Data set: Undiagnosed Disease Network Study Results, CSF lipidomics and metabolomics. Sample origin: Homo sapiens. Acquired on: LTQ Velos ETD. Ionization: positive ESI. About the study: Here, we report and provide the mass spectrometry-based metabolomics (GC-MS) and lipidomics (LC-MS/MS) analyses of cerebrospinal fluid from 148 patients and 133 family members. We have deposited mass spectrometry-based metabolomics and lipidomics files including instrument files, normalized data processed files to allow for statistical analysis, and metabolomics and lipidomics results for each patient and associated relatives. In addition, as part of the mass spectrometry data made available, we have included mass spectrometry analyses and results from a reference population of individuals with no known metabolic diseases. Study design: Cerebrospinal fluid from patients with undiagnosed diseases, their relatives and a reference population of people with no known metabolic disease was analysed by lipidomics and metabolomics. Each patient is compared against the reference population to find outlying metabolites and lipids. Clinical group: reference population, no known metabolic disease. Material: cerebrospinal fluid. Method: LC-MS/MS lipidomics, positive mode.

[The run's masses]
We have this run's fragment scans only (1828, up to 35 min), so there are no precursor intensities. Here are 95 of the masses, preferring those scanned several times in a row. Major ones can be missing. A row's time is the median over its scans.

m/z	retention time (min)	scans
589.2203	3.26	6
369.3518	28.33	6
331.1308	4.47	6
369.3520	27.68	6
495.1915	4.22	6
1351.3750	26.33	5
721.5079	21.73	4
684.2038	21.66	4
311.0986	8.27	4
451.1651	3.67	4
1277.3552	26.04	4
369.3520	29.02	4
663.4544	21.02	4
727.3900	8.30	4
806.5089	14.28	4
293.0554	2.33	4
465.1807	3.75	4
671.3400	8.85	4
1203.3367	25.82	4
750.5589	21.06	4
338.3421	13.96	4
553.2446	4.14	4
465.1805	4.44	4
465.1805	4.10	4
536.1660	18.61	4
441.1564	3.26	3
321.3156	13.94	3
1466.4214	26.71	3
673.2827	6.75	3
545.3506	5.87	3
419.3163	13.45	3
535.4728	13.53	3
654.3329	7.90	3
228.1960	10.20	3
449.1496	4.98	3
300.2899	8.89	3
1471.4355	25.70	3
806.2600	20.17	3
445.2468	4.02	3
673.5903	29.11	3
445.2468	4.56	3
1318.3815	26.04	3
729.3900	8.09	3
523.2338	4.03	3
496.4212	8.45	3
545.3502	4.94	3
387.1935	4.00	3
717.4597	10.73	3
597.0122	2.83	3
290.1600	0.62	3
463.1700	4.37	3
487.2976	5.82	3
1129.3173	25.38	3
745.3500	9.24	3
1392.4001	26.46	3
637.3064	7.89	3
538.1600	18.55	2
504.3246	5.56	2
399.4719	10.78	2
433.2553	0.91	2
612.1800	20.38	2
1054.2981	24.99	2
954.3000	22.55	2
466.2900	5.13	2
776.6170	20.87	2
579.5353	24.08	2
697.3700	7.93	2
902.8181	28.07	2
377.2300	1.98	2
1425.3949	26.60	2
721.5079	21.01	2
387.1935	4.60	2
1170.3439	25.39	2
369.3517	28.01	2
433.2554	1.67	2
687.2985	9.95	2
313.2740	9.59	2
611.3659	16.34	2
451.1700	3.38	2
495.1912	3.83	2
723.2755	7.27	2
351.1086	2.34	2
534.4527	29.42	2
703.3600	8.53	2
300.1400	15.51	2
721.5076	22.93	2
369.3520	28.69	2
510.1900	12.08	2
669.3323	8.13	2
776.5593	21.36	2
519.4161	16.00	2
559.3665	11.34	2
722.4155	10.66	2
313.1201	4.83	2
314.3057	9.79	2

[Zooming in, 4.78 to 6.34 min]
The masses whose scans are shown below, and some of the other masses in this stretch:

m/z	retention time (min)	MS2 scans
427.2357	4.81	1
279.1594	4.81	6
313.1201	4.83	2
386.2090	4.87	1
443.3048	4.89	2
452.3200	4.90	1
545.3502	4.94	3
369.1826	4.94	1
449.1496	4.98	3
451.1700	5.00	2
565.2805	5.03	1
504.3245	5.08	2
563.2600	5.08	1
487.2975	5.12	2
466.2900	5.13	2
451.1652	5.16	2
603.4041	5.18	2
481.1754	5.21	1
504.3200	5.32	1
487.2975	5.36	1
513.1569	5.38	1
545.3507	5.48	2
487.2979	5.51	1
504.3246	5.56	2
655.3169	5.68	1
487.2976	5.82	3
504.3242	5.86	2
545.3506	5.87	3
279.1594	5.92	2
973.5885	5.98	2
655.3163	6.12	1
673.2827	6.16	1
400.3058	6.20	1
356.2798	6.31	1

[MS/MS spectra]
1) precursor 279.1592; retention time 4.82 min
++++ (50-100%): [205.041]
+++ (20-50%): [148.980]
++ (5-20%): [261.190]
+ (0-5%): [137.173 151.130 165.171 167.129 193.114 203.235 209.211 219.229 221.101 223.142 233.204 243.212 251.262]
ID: The ion is C16H23O4+. A better scan would help confirm this. Some main peaks are unassigned, so the spectrum may be mixed.

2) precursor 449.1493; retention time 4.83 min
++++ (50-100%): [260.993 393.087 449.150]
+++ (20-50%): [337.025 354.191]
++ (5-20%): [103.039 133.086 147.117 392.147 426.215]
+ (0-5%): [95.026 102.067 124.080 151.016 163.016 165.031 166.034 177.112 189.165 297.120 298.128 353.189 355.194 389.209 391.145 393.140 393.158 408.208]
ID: Neutral losses: C4H8 to 393.087. Small ions: 147.117 C11H15+, 103.039 C4H7O3+. No confident formula. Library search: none.

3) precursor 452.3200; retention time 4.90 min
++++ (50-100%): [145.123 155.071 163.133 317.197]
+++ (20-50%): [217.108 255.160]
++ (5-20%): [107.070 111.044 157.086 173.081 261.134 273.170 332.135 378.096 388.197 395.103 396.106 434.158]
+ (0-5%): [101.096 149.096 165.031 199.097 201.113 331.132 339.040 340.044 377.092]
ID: Likely Bis[2-(2-butoxyethoxy)ethyl] hexandioate, CCCCOCCOCCOC(=O)CCCCC(=O)OCCOCCOCCCC (C22H42O8, [M+NH4]+).
Peak assignments: 217.108 C10H17O5+ | 173.081 C8H13O4+ | 163.133 C8H19O3+ | 157.086 C8H13O3+ | 155.071 C8H11O3+ | 145.123 C8H17O2+ | 111.044 C6H7O2+ | 107.070 C4H11O3+
Possible structures for C22H42O8 [M+NH4]+ (probability): Bis[2-(2-butoxyethoxy)ethyl] hexandioate, CCCCOCCOCCOC(=O)CCCCC(=O)OCCOCCOCCCC, p=0.72 | bis[2-[2-(2-methylpropoxy)ethoxy]ethyl] hexanedioate, CC(C)COCCOCCOC(=O)CCCCC(=O)OCCOCCOCC(C)C, p=0.07 | bis[2-(2-butoxyethoxy)ethyl] 3-methylpentanedioate, CCCCOCCOCCOC(=O)CC(C)CC(=O)OCCOCCOCCCC, p=0.03 | other, p=0.18

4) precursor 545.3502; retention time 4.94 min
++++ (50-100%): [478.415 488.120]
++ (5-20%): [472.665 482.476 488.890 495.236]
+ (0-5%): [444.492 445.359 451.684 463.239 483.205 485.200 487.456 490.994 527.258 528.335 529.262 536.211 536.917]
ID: Best ion formula, uncertain: C31H50N2O4P+. Another ion of the same compound would help confirm this. Some main peaks are unassigned, so the spectrum may be mixed.

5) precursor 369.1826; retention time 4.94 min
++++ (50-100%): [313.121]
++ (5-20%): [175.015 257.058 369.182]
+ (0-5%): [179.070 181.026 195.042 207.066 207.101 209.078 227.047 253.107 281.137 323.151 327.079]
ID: Best ion formula, uncertain: C21H25N2O4+.
Peak assignments: 369.182 C21H25N2O4+ (precursor) | 313.121 C17H17N2O4+ (C4H8 lost) | 257.058 C13H9N2O4+ (C8H16 lost) | 207.066 C11H11O4+ (C10H14N2 lost)

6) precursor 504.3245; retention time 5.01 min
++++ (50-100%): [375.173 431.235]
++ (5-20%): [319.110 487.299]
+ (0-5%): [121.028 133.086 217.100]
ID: Tentatively CC(C)(C)c1cc2c(c(C(C)(C)C)c1)OP(=O)(O)Oc1c(cc(C(C)(C)C)cc1C(C)(C)C)C2 (C29H43O4P, [M+NH4]+).
Peak assignments: 487.299 C29H44O4P+ (NH3 lost) | 431.235 C25H36O4P+ (C4H11N lost) | 375.173 C21H28O4P+ (C8H19N lost) | 319.110 C17H20O4P+ (C12H27N lost)
Possible structures for C29H43O4P [M+NH4]+ (probability): CC(C)(C)c1cc2c(c(C(C)(C)C)c1)OP(=O)(O)Oc1c(cc(C(C)(C)C)cc1C(C)(C)C)C2, p=0.62 | other, p=0.38

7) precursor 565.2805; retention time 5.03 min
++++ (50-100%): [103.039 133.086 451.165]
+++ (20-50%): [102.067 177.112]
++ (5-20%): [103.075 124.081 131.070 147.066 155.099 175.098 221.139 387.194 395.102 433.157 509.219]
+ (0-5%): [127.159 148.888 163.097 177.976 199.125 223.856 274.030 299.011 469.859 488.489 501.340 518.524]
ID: Neutral losses: C4H8 to 509.219. Small ions: 103.039 C4H7O3+. No confident formula. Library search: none.

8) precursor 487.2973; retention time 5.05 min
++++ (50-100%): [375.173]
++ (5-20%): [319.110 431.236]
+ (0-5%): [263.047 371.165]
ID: Comes out with scan 6, and together they fit one molecule, C29H43O4P, as [M+NH4]+ there and [M+H]+ here. Tentatively CC(C)(C)c1cc2c(c(C(C)(C)C)c1)OP(=O)(O)Oc1c(cc(C(C)(C)C)cc1C(C)(C)C)C2 (C29H43O4P, [M+H]+). Likely class: Organic phosphoric acids and derivatives.
Peak assignments: 431.236 C25H36O4P+ (C4H8 lost) | 375.173 C21H28O4P+ (C8H16 lost) | 319.110 C17H20O4P+ (C12H24 lost)
Possible structures for C29H43O4P [M+H]+ (probability): CC(C)(C)c1cc2c(c(C(C)(C)C)c1)OP(=O)(O)Oc1c(cc(C(C)(C)C)cc1C(C)(C)C)C2, p=0.54 | CC(C)(C)c1ccc2c(C(C)(C)C)c1Cc1c(C(C)(C)C)ccc(c1C(C)(C)C)OP(=O)(O)O2, p=0.04 | COP1(=O)Oc2c(cc(C(C)(C)C)cc2C(C)(C)C)-c2cc(C(C)(C)C)cc(C(C)(C)C)c2O1, p=0.04 | CC(C)(C)c1cc2c(c(C(C)(C)C)c1)Cc1c(cc(C(C)(C)C)cc1C(C)(C)C)OP(=O)(O)O2, p=0.04 | other, p=0.34

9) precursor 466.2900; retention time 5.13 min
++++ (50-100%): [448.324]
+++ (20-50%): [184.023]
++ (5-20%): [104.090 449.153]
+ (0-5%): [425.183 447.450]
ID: The ion is C22H45NO7P+. A better scan would help confirm this. Some main peaks are unassigned, so the spectrum may be mixed.

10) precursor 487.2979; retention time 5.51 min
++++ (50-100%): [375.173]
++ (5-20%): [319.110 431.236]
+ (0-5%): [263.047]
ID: Tentatively CC(C)(C)c1cc2c(c(C(C)(C)C)c1)OP(=O)(O)Oc1c(cc(C(C)(C)C)cc1C(C)(C)C)C2 (C29H43O4P, [M+H]+). Likely class: Organic phosphoric acids and derivatives.
Peak assignments: 431.236 C25H36O4P+ (C4H8 lost) | 375.173 C21H28O4P+ (C8H16 lost) | 319.110 C17H20O4P+ (C12H24 lost)
Possible structures for C29H43O4P [M+H]+ (probability): CC(C)(C)c1cc2c(c(C(C)(C)C)c1)OP(=O)(O)Oc1c(cc(C(C)(C)C)cc1C(C)(C)C)C2, p=0.54 | CC(C)(C)c1ccc2c(C(C)(C)C)c1Cc1c(C(C)(C)C)ccc(c1C(C)(C)C)OP(=O)(O)O2, p=0.04 | COP1(=O)Oc2c(cc(C(C)(C)C)cc2C(C)(C)C)-c2cc(C(C)(C)C)cc(C(C)(C)C)c2O1, p=0.04 | CC(C)(C)c1cc2c(c(C(C)(C)C)c1)Cc1c(cc(C(C)(C)C)cc1C(C)(C)C)OP(=O)(O)O2, p=0.04 | other, p=0.34

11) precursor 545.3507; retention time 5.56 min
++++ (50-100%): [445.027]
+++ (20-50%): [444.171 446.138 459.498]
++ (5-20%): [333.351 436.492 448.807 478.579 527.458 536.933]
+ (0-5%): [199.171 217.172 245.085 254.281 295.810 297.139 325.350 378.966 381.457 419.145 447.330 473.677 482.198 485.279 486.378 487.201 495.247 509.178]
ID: Best ion formula, uncertain: C31H50N2O4P+. Another ion of the same compound would help confirm this. Some main peaks are unassigned, so the spectrum may be mixed.

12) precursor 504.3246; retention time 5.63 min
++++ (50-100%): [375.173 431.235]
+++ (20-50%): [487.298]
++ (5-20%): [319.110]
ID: Comes out with scan 10, and together they fit one molecule, C29H43O4P, as [M+H]+ there and [M+NH4]+ here. The ion is then C29H47NO4P+.
Peak assignments: 487.298 C29H44O4P+ (NH3 lost) | 431.235 C25H36O4P+ (C4H11N lost) | 375.173 C21H28O4P+ (C8H19N lost) | 319.110 C17H20O4P+ (C12H27N lost)
Possible structures for C29H43O4P [M+NH4]+ (probability): CC(C)(C)c1cc2c(c(C(C)(C)C)c1)OP(=O)(O)Oc1c(cc(C(C)(C)C)cc1C(C)(C)C)C2, p=0.47 | other, p=0.53

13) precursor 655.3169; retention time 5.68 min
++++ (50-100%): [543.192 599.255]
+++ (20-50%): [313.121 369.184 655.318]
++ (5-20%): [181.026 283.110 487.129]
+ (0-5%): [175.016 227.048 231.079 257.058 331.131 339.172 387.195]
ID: Neutral losses: C4H8 to 599.255. Tentative formulas, best first: C40H44N2NaO5+ 0.21. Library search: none.

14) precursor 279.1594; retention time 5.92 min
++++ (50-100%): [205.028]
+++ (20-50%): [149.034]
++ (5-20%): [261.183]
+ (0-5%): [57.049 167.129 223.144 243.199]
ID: The ion is C16H23O4+. A better scan would help confirm this. Some main peaks are unassigned, so the spectrum may be mixed.

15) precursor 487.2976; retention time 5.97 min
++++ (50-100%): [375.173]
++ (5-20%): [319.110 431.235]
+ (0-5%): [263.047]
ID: Tentatively CC(C)(C)c1cc2c(c(C(C)(C)C)c1)OP(=O)(O)Oc1c(cc(C(C)(C)C)cc1C(C)(C)C)C2 (C29H43O4P, [M+H]+). Likely class: Organic phosphoric acids and derivatives.
Peak assignments: 431.235 C25H36O4P+ (C4H8 lost) | 375.173 C21H28O4P+ (C8H16 lost) | 319.110 C17H20O4P+ (C12H24 lost)
Possible structures for C29H43O4P [M+H]+ (probability): CC(C)(C)c1cc2c(c(C(C)(C)C)c1)OP(=O)(O)Oc1c(cc(C(C)(C)C)cc1C(C)(C)C)C2, p=0.54 | CC(C)(C)c1ccc2c(C(C)(C)C)c1Cc1c(C(C)(C)C)ccc(c1C(C)(C)C)OP(=O)(O)O2, p=0.04 | COP1(=O)Oc2c(cc(C(C)(C)C)cc2C(C)(C)C)-c2cc(C(C)(C)C)cc(C(C)(C)C)c2O1, p=0.04 | CC(C)(C)c1cc2c(c(C(C)(C)C)c1)Cc1c(cc(C(C)(C)C)cc1C(C)(C)C)OP(=O)(O)O2, p=0.04 | other, p=0.34

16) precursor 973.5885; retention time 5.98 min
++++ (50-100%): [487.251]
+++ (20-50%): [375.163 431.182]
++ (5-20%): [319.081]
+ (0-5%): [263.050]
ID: Best ion formula, uncertain: C58H87O8P2+. A better scan would help confirm this.

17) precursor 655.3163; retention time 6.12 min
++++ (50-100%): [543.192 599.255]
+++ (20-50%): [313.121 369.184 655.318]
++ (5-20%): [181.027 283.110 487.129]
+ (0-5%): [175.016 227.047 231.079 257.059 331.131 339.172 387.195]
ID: Neutral losses: C4H8 to 599.255. Tentative formulas, best first: C40H44N2NaO5+ 0.28. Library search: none.

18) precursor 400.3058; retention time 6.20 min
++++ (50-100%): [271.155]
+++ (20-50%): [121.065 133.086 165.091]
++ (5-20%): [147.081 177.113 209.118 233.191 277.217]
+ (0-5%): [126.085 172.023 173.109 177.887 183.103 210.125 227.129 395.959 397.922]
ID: Tentatively Triton X-45(n=4), CC(C)(C)CC(C)(C)c1ccc(OCCOCCOCCOCCO)cc1 (C22H38O5, [M+NH4]+).
Peak assignments: 271.155 C14H23O5+ (C8H19N lost) | 209.118 C12H17O3+ | 183.103 C10H15O3+ | 165.091 C10H13O2+ | 147.081 C10H11O+ | 121.065 C8H9O+
Possible structures for C22H38O5 [M+NH4]+ (probability): Triton X-45(n=4), CC(C)(C)CC(C)(C)c1ccc(OCCOCCOCCOCCO)cc1, p=0.62 | CCCCCC(C)(C)c1ccc(OCCOCCOCCOCCO)cc1, p=0.04 | other, p=0.34

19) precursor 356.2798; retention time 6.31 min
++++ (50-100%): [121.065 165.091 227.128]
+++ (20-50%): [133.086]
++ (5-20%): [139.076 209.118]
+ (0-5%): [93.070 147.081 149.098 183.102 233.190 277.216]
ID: Tentatively CC(C)(C)CC(C)(C)c1ccc(OCCOCCOCCO)cc1 or a related isomer (C20H34O4, [M+NH4]+). Likely class: Benzene and substituted derivatives.
Peak assignments: 227.128 C12H19O4+ (C8H19N lost) | 165.091 C10H13O2+ | 147.081 C10H11O+ | 139.076 C8H11O2+ | 121.065 C8H9O+
Possible structures for C20H34O4 [M+NH4]+ (probability): CC(C)(C)CC(C)(C)c1ccc(OCCOCCOCCO)cc1, p=0.44 | CCCCCC(C)(C)c1ccc(OCCOCCOCCO)cc1, p=0.06 | other, p=0.50

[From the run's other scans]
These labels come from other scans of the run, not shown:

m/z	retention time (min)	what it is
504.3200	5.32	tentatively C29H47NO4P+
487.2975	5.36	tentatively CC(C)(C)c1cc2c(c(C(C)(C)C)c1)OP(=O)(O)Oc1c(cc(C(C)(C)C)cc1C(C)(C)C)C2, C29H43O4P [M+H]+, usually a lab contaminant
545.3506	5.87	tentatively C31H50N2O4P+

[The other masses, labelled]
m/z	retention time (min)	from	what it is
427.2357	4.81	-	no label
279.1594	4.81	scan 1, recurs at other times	probably C16H23O4+ (the spectrum may be mixed) (perhaps background, or a peak's tail)
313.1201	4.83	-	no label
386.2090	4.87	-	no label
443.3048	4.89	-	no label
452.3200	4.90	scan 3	likely Bis[2-(2-butoxyethoxy)ethyl] hexandioate, C22H42O8 [M+NH4]+, usually a lab contaminant
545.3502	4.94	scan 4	tentatively C31H50N2O4P+ (the spectrum may be mixed)
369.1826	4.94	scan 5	tentatively C21H25N2O4+
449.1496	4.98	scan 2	no label
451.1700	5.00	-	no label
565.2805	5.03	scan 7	no label
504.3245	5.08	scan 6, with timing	probably [M+NH4]+ of the molecule that gives 487.2975 (C29H43O4P), usually a lab contaminant
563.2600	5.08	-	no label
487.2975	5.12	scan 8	tentatively CC(C)(C)c1cc2c(c(C(C)(C)C)c1)OP(=O)(O)Oc1c(cc(C(C)(C)C)cc1C(C)(C)C)C2, C29H43O4P [M+H]+, usually a lab contaminant
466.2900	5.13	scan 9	probably C22H45NO7P+ (the spectrum may be mixed)
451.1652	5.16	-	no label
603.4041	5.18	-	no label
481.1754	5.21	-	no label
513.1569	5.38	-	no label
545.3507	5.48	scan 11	tentatively C31H50N2O4P+ (the spectrum may be mixed)
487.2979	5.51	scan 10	tentatively CC(C)(C)c1cc2c(c(C(C)(C)C)c1)OP(=O)(O)Oc1c(cc(C(C)(C)C)cc1C(C)(C)C)C2, C29H43O4P [M+H]+, usually a lab contaminant
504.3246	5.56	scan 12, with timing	probably [M+NH4]+ of the molecule that gives 487.2979 (C29H43O4P), usually a lab contaminant
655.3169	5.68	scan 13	no label
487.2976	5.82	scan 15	tentatively CC(C)(C)c1cc2c(c(C(C)(C)C)c1)OP(=O)(O)Oc1c(cc(C(C)(C)C)cc1C(C)(C)C)C2, C29H43O4P [M+H]+, usually a lab contaminant
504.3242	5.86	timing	probably [M+NH4]+ of the molecule that gives 487.2976 (C29H43O4P), usually a lab contaminant
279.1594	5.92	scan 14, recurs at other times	probably C16H23O4+ (the spectrum may be mixed) (perhaps background, or a peak's tail)
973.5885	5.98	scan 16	tentatively C58H87O8P2+
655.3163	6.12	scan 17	no label
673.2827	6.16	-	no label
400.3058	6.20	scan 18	tentatively Triton X-45(n=4), C22H38O5 [M+NH4]+, usually a lab contaminant
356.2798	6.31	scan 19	tentatively CC(C)(C)CC(C)(C)c1ccc(OCCOCCOCCO)cc1 or an isomer, C20H34O4 [M+NH4]+, usually a lab contaminant

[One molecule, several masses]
- At 5.12 min, 2 masses probably come from one molecule, tentatively CC(C)(C)c1cc2c(c(C(C)(C)C)c1)OP(=O)(O)Oc1c(cc(C(C)(C)C)cc1C(C)(C)C)C2 (C29H43O4P), usually a lab contaminant: 487.2975 [M+H]+ and 504.3245 [M+NH4]+.
- At 5.51 min, 2 masses probably come from one molecule, tentatively CC(C)(C)c1cc2c(c(C(C)(C)C)c1)OP(=O)(O)Oc1c(cc(C(C)(C)C)cc1C(C)(C)C)C2 (C29H43O4P), usually a lab contaminant: 487.2979 [M+H]+ and 504.3246 [M+NH4]+.
- At 5.82 min, 2 masses probably come from one molecule, tentatively CC(C)(C)c1cc2c(c(C(C)(C)C)c1)OP(=O)(O)Oc1c(cc(C(C)(C)C)cc1C(C)(C)C)C2 (C29H43O4P), usually a lab contaminant: 487.2976 [M+H]+ and 504.3242 [M+NH4]+.